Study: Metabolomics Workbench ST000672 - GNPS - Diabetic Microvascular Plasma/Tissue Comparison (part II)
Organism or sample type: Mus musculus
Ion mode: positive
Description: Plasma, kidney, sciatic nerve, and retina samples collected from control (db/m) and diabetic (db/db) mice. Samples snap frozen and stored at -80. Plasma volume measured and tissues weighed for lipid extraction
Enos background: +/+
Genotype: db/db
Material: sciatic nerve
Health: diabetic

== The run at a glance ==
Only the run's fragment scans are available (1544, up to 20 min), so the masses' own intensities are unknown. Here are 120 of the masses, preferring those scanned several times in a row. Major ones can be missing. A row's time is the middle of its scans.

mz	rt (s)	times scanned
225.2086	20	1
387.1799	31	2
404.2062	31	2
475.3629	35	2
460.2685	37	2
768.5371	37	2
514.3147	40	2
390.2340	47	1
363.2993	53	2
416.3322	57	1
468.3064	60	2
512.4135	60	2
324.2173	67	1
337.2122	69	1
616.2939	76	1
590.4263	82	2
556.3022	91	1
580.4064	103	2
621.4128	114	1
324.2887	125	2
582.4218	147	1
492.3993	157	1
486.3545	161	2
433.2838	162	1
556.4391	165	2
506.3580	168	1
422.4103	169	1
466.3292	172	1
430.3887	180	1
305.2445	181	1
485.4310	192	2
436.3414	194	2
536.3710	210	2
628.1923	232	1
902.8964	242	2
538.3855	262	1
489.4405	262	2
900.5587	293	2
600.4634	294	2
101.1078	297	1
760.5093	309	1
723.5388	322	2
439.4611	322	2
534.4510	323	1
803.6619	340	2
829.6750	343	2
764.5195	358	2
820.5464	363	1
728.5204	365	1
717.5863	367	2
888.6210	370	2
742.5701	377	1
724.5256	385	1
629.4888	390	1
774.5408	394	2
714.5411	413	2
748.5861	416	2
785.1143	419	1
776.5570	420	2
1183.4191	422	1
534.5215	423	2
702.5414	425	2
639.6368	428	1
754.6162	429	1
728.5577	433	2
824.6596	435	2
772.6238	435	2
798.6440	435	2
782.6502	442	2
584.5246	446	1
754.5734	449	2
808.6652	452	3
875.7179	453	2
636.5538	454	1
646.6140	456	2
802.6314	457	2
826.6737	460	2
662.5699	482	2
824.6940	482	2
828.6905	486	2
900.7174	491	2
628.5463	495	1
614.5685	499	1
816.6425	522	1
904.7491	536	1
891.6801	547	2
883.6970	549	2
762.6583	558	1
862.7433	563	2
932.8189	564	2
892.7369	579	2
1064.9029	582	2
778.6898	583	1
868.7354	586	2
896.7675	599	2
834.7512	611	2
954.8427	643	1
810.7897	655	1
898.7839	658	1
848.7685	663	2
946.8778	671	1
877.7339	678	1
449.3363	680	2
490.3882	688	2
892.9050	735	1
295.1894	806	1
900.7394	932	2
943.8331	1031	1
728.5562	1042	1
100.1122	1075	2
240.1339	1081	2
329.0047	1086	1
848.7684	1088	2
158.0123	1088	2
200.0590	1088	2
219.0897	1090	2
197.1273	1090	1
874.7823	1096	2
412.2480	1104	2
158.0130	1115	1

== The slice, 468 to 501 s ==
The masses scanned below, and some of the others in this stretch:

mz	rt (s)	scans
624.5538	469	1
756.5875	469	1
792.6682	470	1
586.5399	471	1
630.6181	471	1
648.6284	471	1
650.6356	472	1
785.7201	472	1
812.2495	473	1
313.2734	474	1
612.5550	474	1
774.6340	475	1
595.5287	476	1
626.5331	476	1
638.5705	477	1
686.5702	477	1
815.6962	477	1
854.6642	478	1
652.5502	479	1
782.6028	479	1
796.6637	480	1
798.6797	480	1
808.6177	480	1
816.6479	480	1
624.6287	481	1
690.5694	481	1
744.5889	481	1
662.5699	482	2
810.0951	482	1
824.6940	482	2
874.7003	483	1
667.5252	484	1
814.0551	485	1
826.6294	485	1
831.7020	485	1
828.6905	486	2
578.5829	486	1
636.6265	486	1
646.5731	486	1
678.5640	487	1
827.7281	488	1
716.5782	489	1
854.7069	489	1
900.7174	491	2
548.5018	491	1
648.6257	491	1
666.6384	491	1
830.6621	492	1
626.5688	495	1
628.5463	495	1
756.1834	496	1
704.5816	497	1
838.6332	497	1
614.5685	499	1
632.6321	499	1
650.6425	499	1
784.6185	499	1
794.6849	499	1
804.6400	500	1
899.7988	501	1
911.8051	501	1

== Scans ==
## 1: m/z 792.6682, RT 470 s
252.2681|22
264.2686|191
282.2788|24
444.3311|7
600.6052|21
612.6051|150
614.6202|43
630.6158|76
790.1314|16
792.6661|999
Tentatively the lipid HexCer 42:2;O2 (C48H91NO8, [M+H-H2O]+). (p = 0.60).
Peak assignments: 252.2681: C17H34N+; 264.2686: C18H34N+; 282.2788: C18H36NO+; 600.6052: C41H78NO+; 614.6202: C42H80NO+; 630.6158: C42H80NO2+; 792.6661: C48H90NO7+ precursor

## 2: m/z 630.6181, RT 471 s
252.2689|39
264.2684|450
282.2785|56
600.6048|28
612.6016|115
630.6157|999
The ion is C42H80NO2+. (p = 1.00). Likely class: Sphingolipids.
Peak assignments: 252.2689: C17H34N+; 264.2684: C18H34N+; 282.2785: C18H36NO+; 600.6048: C41H78NO+; 630.6157: C42H80NO2+ precursor

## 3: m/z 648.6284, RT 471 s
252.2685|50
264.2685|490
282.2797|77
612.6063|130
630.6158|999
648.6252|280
Cer 18:1;O2/24:1, C42H81NO3, [M+H]+; ceramide by its class-specific fragments. Double-bond positions are not determined.
Peak assignments: 252.2685: C17H34N+; 264.2685: C18H34N+; 282.2797: C18H36NO+; 612.6063: C42H78NO+; 630.6158: C42H80NO2+; 648.6252: C42H82NO3+ precursor

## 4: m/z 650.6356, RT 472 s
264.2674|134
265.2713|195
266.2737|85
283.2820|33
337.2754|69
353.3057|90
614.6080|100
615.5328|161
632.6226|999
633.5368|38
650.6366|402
Tentative composition C42H82NO3+. What was isolated is the M+2 isotope of that ion.

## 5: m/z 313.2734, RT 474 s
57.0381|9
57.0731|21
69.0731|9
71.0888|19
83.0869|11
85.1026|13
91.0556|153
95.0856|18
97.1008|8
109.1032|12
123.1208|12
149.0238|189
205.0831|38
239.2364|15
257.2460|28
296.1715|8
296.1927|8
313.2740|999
Tentative composition C19H37O3+. May be an in-source fragment.

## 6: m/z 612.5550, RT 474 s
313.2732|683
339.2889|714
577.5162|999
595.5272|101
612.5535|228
[M+NH4]+ of DG 16:0_18:1, C37H70O5 (rule-based lipid annotation). Chain lengths come from the fragments; sn-positions and double-bond positions are open.
Peak assignments: 313.2732: C19H37O3+; 339.2889: C21H39O3+; 577.5162: C37H69O4+; 595.5272: C37H71O5+; 612.5535: C37H74NO5+ precursor

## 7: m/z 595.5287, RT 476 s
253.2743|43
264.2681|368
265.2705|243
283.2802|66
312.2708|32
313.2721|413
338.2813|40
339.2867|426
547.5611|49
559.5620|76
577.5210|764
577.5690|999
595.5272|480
Appears at about the same time as scan 6, and the two masses fit one molecule, C37H70O5, as [M+NH4]+ there and [M+H]+ here. That would make the ion C37H71O5+.

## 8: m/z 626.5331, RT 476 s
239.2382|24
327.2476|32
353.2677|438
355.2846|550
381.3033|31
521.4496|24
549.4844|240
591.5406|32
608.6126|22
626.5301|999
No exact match. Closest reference: DG 32:1 ([M+NH4]+ 584.5249), shifted by +42.0106 (+C2H2O). Formula C37H68O6, [M+NH4]+. Treat the relationship as a lead only.
Peak assignments: 239.2382: C16H31O+; 353.2677: C21H37O4+; 355.2846: C21H39O4+; 549.4844: C35H65O4+

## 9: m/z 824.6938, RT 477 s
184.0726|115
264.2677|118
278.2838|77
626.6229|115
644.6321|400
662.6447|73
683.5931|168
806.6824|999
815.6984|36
[M+H]+ of HexCer 43:2;O2, C49H93NO8. (p = 0.98).
Peak assignments: 264.2677: C18H34N+; 278.2838: C19H36N+; 626.6229: C43H80NO+; 644.6321: C43H82NO2+; 662.6447: C43H84NO3+; 806.6824: C49H92NO7+

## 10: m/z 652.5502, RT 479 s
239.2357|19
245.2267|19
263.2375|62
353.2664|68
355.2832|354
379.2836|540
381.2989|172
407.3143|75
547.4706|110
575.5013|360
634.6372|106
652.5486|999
Tentative composition C39H74NO6+.
Peak assignments: 263.2375: C18H31O+; 353.2664: C21H37O4+; 355.2832: C21H39O4+; 379.2836: C23H39O4+; 381.2989: C23H41O4+; 407.3143: C25H43O4+; 547.4706: C35H63O4+; 575.5013: C37H67O4+; 652.5486: C39H74NO6+ precursor

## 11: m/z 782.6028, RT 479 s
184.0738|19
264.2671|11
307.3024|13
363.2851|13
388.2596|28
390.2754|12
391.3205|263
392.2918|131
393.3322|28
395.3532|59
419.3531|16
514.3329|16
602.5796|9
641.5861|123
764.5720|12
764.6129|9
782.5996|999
The ion is C45H85NO7P+. (p = 0.99).
Peak assignments: 184.0738: C5H15NO4P+; 264.2671: C18H34N+; 388.2596: C20H39NO4P+; 390.2754: C20H41NO4P+; 391.3205: C25H43O3+; 392.2918: C20H43NO4P+; 395.3532: C25H47O3+; 419.3531: C27H47O3+; 641.5861: C43H77O3+; 782.5996: C45H85NO7P+ precursor

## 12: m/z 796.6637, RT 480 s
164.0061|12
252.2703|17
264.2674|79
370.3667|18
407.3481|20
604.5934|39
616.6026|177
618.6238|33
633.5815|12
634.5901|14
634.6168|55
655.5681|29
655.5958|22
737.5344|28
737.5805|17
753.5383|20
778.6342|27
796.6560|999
hexosylceramide; HexCer 18:1;O2/23:1; C47H89NO8; [M+H]+. Double-bond positions are not determined.
Peak assignments: 264.2674: C18H34N+; 370.3667: C23H48NO2+; 604.5934: C44H76+•; 616.6026: C41H78NO2+; 633.5815: C41H77O4+; 634.5901: C44H76NO+; 634.6168: C41H80NO3+; 778.6342: C47H86O8+•

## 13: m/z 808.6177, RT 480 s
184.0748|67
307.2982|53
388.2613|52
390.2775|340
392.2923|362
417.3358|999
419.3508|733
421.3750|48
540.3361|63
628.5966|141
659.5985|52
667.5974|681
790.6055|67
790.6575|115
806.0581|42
The ion is C47H87NO7P+. (p = 0.94).
Peak assignments: 184.0748: C12H10NO+; 307.2982: C21H39O+; 417.3358: C27H45O3+; 419.3508: C27H47O3+; 659.5985: C43H79O4+; 790.6055: C47H85NO6P+

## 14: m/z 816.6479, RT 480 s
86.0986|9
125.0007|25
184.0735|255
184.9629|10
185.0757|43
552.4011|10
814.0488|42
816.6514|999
Level 3: PC 38:1 | C46H90NO8P | [M+H]+. Sum composition; the individual chains are not resolved.
Peak assignments: 125.0007: C2H6O4P+; 184.0735: C5H15NO4P+; 552.4011: C28H59NO7P+; 816.6514: C46H91NO8P+ precursor

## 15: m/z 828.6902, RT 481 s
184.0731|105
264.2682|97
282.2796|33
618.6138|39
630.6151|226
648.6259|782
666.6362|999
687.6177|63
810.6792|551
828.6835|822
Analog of HexCer 42:1;O4; mass difference -15.9949, -O. Likely C48H93NO9, observed as [M+H]+. Reads as one oxygen fewer (a deoxy form). The formula is firmer than the structure.
Peak assignments: 264.2682: C18H34N+; 282.2796: C18H36NO+; 630.6151: C42H80NO2+; 648.6259: C42H82NO3+; 666.6362: C42H84NO4+; 810.6792: C48H92NO8+; 828.6835: C48H94NO9+ precursor

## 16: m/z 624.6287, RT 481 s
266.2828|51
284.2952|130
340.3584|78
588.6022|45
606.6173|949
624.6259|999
The ion is C40H82NO3+. (p = 1.00).
Peak assignments: 266.2828: C18H36N+; 284.2952: C18H38NO+; 340.3584: C22H46NO+; 606.6173: C40H80NO2+; 624.6259: C40H82NO3+ precursor

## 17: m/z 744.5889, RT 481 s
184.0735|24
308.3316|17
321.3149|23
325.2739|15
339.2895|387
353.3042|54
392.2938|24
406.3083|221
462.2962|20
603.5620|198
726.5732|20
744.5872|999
The ion is C42H83NO7P+. (p = 0.99).
Peak assignments: 184.0735: C5H15NO4P+; 308.3316: C21H42N+; 321.3149: C22H41O+; 339.2895: C21H39O3+; 353.3042: C22H41O3+; 462.2962: C23H45NO6P+; 744.5872: C42H83NO7P+ precursor

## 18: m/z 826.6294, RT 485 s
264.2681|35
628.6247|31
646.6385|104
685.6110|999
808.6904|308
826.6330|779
[M+H]+ of PE 42:3, C47H88NO8P (rule-based lipid annotation). Sum composition; the individual chains are not resolved.
Peak assignments: 685.6110: C45H81O4+; 826.6330: C47H89NO8P+ precursor

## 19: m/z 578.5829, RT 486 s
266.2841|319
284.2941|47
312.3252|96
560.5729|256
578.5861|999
The ion is C38H76NO2+. (p = 1.00).
Peak assignments: 266.2841: C18H36N+; 284.2941: C18H38NO+; 312.3252: C20H42NO+; 560.5729: C38H74NO+; 578.5861: C38H76NO2+ precursor

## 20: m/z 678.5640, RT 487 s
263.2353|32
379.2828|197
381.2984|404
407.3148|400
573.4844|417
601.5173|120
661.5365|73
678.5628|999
Tentative composition C41H76NO6+.
Peak assignments: 263.2353: C18H31O+; 379.2828: C23H39O4+; 381.2984: C23H41O4+; 407.3148: C25H43O4+; 573.4844: C37H65O4+; 601.5173: C39H69O4+; 661.5365: C41H73O6+; 678.5628: C41H76NO6+ precursor

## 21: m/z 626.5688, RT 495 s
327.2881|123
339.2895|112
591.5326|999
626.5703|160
C38H76NO5+; most likely C38H72O5 as [M+NH4]+. No structure assigned. (p = 1.00). Likely class: Glycerolipids.
Peak assignments: 327.2881: C20H39O3+; 339.2895: C21H39O3+; 591.5326: C38H71O4+; 626.5703: C38H76NO5+ precursor

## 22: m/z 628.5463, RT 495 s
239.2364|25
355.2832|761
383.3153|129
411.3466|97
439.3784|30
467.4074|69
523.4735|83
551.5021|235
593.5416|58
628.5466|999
C37H74NO6+; most likely C37H70O6 as [M+NH4]+. No structure assigned. (p = 0.98).
Peak assignments: 355.2832: C21H39O4+; 383.3153: C23H43O4+; 411.3466: C25H47O4+; 467.4074: C29H55O4+; 523.4735: C33H63O4+; 551.5021: C35H67O4+; 628.5466: C37H74NO6+ precursor

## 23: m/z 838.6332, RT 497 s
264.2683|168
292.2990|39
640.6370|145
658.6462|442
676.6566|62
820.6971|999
The ion is C48H89NO8P+.

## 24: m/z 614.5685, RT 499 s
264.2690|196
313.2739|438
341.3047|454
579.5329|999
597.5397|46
Fragments are those of a diacylglycerol. Mass fits DG 16:0_18:0, C37H72O5, as [M+NH4]+.
Peak assignments: 264.2690: C18H34N+; 313.2739: C19H37O3+; 341.3047: C21H41O3+; 579.5329: C37H71O4+

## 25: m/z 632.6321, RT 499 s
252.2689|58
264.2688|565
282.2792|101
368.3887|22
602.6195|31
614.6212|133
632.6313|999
The ion is C42H82NO2+. (p = 1.00). Likely class: Sphingolipids.
Peak assignments: 252.2689: C17H34N+; 264.2688: C18H34N+; 282.2792: C18H36NO+; 602.6195: C41H80NO+; 614.6212: C42H80NO+; 632.6313: C42H82NO2+ precursor

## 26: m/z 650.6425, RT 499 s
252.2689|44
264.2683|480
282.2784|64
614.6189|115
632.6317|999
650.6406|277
The fragments point to ceramide: Cer 18:1;O2/24:0, C42H83NO3, [M+H]+. Double-bond positions are not determined.
Peak assignments: 252.2689: C17H34N+; 264.2683: C18H34N+; 282.2784: C18H36NO+; 632.6317: C42H82NO2+; 650.6406: C42H84NO3+ precursor

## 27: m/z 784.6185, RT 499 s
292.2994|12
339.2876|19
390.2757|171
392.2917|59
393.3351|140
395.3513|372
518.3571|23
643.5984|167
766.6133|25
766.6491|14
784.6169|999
C45H87NO7P+; most likely C45H86NO7P as [M+H]+. No structure assigned. (p = 0.99).
Peak assignments: 339.2876: C21H39O3+; 390.2757: C20H41NO4P+; 392.2917: C20H43NO4P+; 393.3351: C25H45O3+; 395.3513: C25H47O3+; 518.3571: C27H53NO6P+; 643.5984: C43H79O3+; 766.6133: C45H85NO6P+; 784.6169: C45H87NO7P+ precursor

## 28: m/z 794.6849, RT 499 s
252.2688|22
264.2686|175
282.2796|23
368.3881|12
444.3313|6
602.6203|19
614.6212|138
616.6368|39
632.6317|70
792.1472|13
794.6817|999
C48H92NO7+; most likely C48H93NO8 as [M+H-H2O]+. No structure assigned. (p = 0.99).
Peak assignments: 252.2688: C17H34N+; 264.2686: C18H34N+; 282.2796: C18H36NO+; 368.3881: C24H50NO+; 602.6203: C41H80NO+; 614.6212: C42H80NO+; 616.6368: C42H82NO+; 632.6317: C42H82NO2+; 794.6817: C48H92NO7+ precursor

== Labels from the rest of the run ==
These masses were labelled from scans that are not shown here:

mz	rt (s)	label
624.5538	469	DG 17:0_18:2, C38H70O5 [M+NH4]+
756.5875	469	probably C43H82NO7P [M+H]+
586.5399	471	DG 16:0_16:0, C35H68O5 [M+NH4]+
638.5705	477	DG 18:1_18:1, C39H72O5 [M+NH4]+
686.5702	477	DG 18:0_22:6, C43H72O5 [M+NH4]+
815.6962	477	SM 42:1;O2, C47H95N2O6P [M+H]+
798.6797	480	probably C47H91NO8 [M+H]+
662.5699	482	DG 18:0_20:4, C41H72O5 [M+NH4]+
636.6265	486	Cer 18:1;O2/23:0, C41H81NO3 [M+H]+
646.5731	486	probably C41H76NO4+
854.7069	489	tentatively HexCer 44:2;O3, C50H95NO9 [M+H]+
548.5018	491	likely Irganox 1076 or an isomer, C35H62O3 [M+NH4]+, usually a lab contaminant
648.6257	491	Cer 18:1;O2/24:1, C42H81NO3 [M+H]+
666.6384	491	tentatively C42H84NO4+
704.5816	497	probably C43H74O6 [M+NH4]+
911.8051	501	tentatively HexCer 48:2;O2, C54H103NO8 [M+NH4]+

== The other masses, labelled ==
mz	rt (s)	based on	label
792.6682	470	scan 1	tentatively HexCer 42:2;O2, C48H91NO8 [M+H-H2O]+
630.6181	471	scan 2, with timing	probably [M+H-H2O]+ of the molecule that gives 648.6284 (Cer 18:1;O2/24:1)
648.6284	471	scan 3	Cer 18:1;O2/24:1, C42H81NO3 [M+H]+
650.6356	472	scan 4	perhaps an isotope peak of C42H82NO3+
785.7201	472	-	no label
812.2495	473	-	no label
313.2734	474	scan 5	tentatively C19H37O3+
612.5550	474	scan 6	DG 16:0_18:1, C37H70O5 [M+NH4]+
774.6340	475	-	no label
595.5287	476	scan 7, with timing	probably [M+H]+ of the molecule that gives 612.5550 (DG 16:0_18:1)
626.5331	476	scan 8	probably C37H68O6 [M+NH4]+
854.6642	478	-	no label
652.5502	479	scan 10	tentatively C39H74NO6+
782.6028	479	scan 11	C45H85NO7P+
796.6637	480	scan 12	HexCer 18:1;O2/23:1, C47H89NO8 [M+H]+
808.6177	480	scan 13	C47H87NO7P+
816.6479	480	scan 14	PC 38:1, C46H90NO8P [M+H]+
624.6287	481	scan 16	C40H82NO3+
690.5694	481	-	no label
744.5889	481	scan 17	C42H83NO7P+
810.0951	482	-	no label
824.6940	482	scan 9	HexCer 43:2;O2, C49H93NO8 [M+H]+
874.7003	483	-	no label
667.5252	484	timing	probably [M+Na]+ of the molecule that gives 662.5699 (DG 18:0_20:4)
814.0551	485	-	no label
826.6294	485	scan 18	PE 42:3, C47H88NO8P [M+H]+
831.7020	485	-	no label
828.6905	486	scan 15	probably C48H93NO9 [M+H]+
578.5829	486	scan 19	C38H76NO2+
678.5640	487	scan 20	tentatively C41H76NO6+
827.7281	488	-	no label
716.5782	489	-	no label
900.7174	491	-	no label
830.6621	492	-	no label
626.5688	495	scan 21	probably C38H72O5 [M+NH4]+
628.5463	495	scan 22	probably C37H70O6 [M+NH4]+
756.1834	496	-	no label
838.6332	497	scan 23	probably C48H89NO8P+
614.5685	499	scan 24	DG 16:0_18:0, C37H72O5 [M+NH4]+
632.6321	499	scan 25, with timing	probably [M+H-H2O]+ of the molecule that gives 650.6425 (Cer 18:1;O2/24:0)
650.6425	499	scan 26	Cer 18:1;O2/24:0, C42H83NO3 [M+H]+
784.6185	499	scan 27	probably C45H86NO7P [M+H]+
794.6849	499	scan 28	probably C48H93NO8 [M+H-H2O]+
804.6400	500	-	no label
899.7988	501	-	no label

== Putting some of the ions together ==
- At 471 s, 2 masses probably come from one molecule, Cer 18:1;O2/24:1 (C42H81NO3): 648.6284 [M+H]+ and 630.6181 [M+H-H2O]+.
- At 474 s, 2 masses probably come from one molecule, DG 16:0_18:1 (C37H70O5): 612.5550 [M+NH4]+ and 595.5287 [M+H]+.
- At 482 s, 2 masses probably come from one molecule, DG 18:0_20:4 (C41H72O5): 662.5699 [M+NH4]+ and 667.5252 [M+Na]+.
- At 499 s, 2 masses probably come from one molecule, Cer 18:1;O2/24:0 (C42H83NO3): 650.6425 [M+H]+ and 632.6321 [M+H-H2O]+.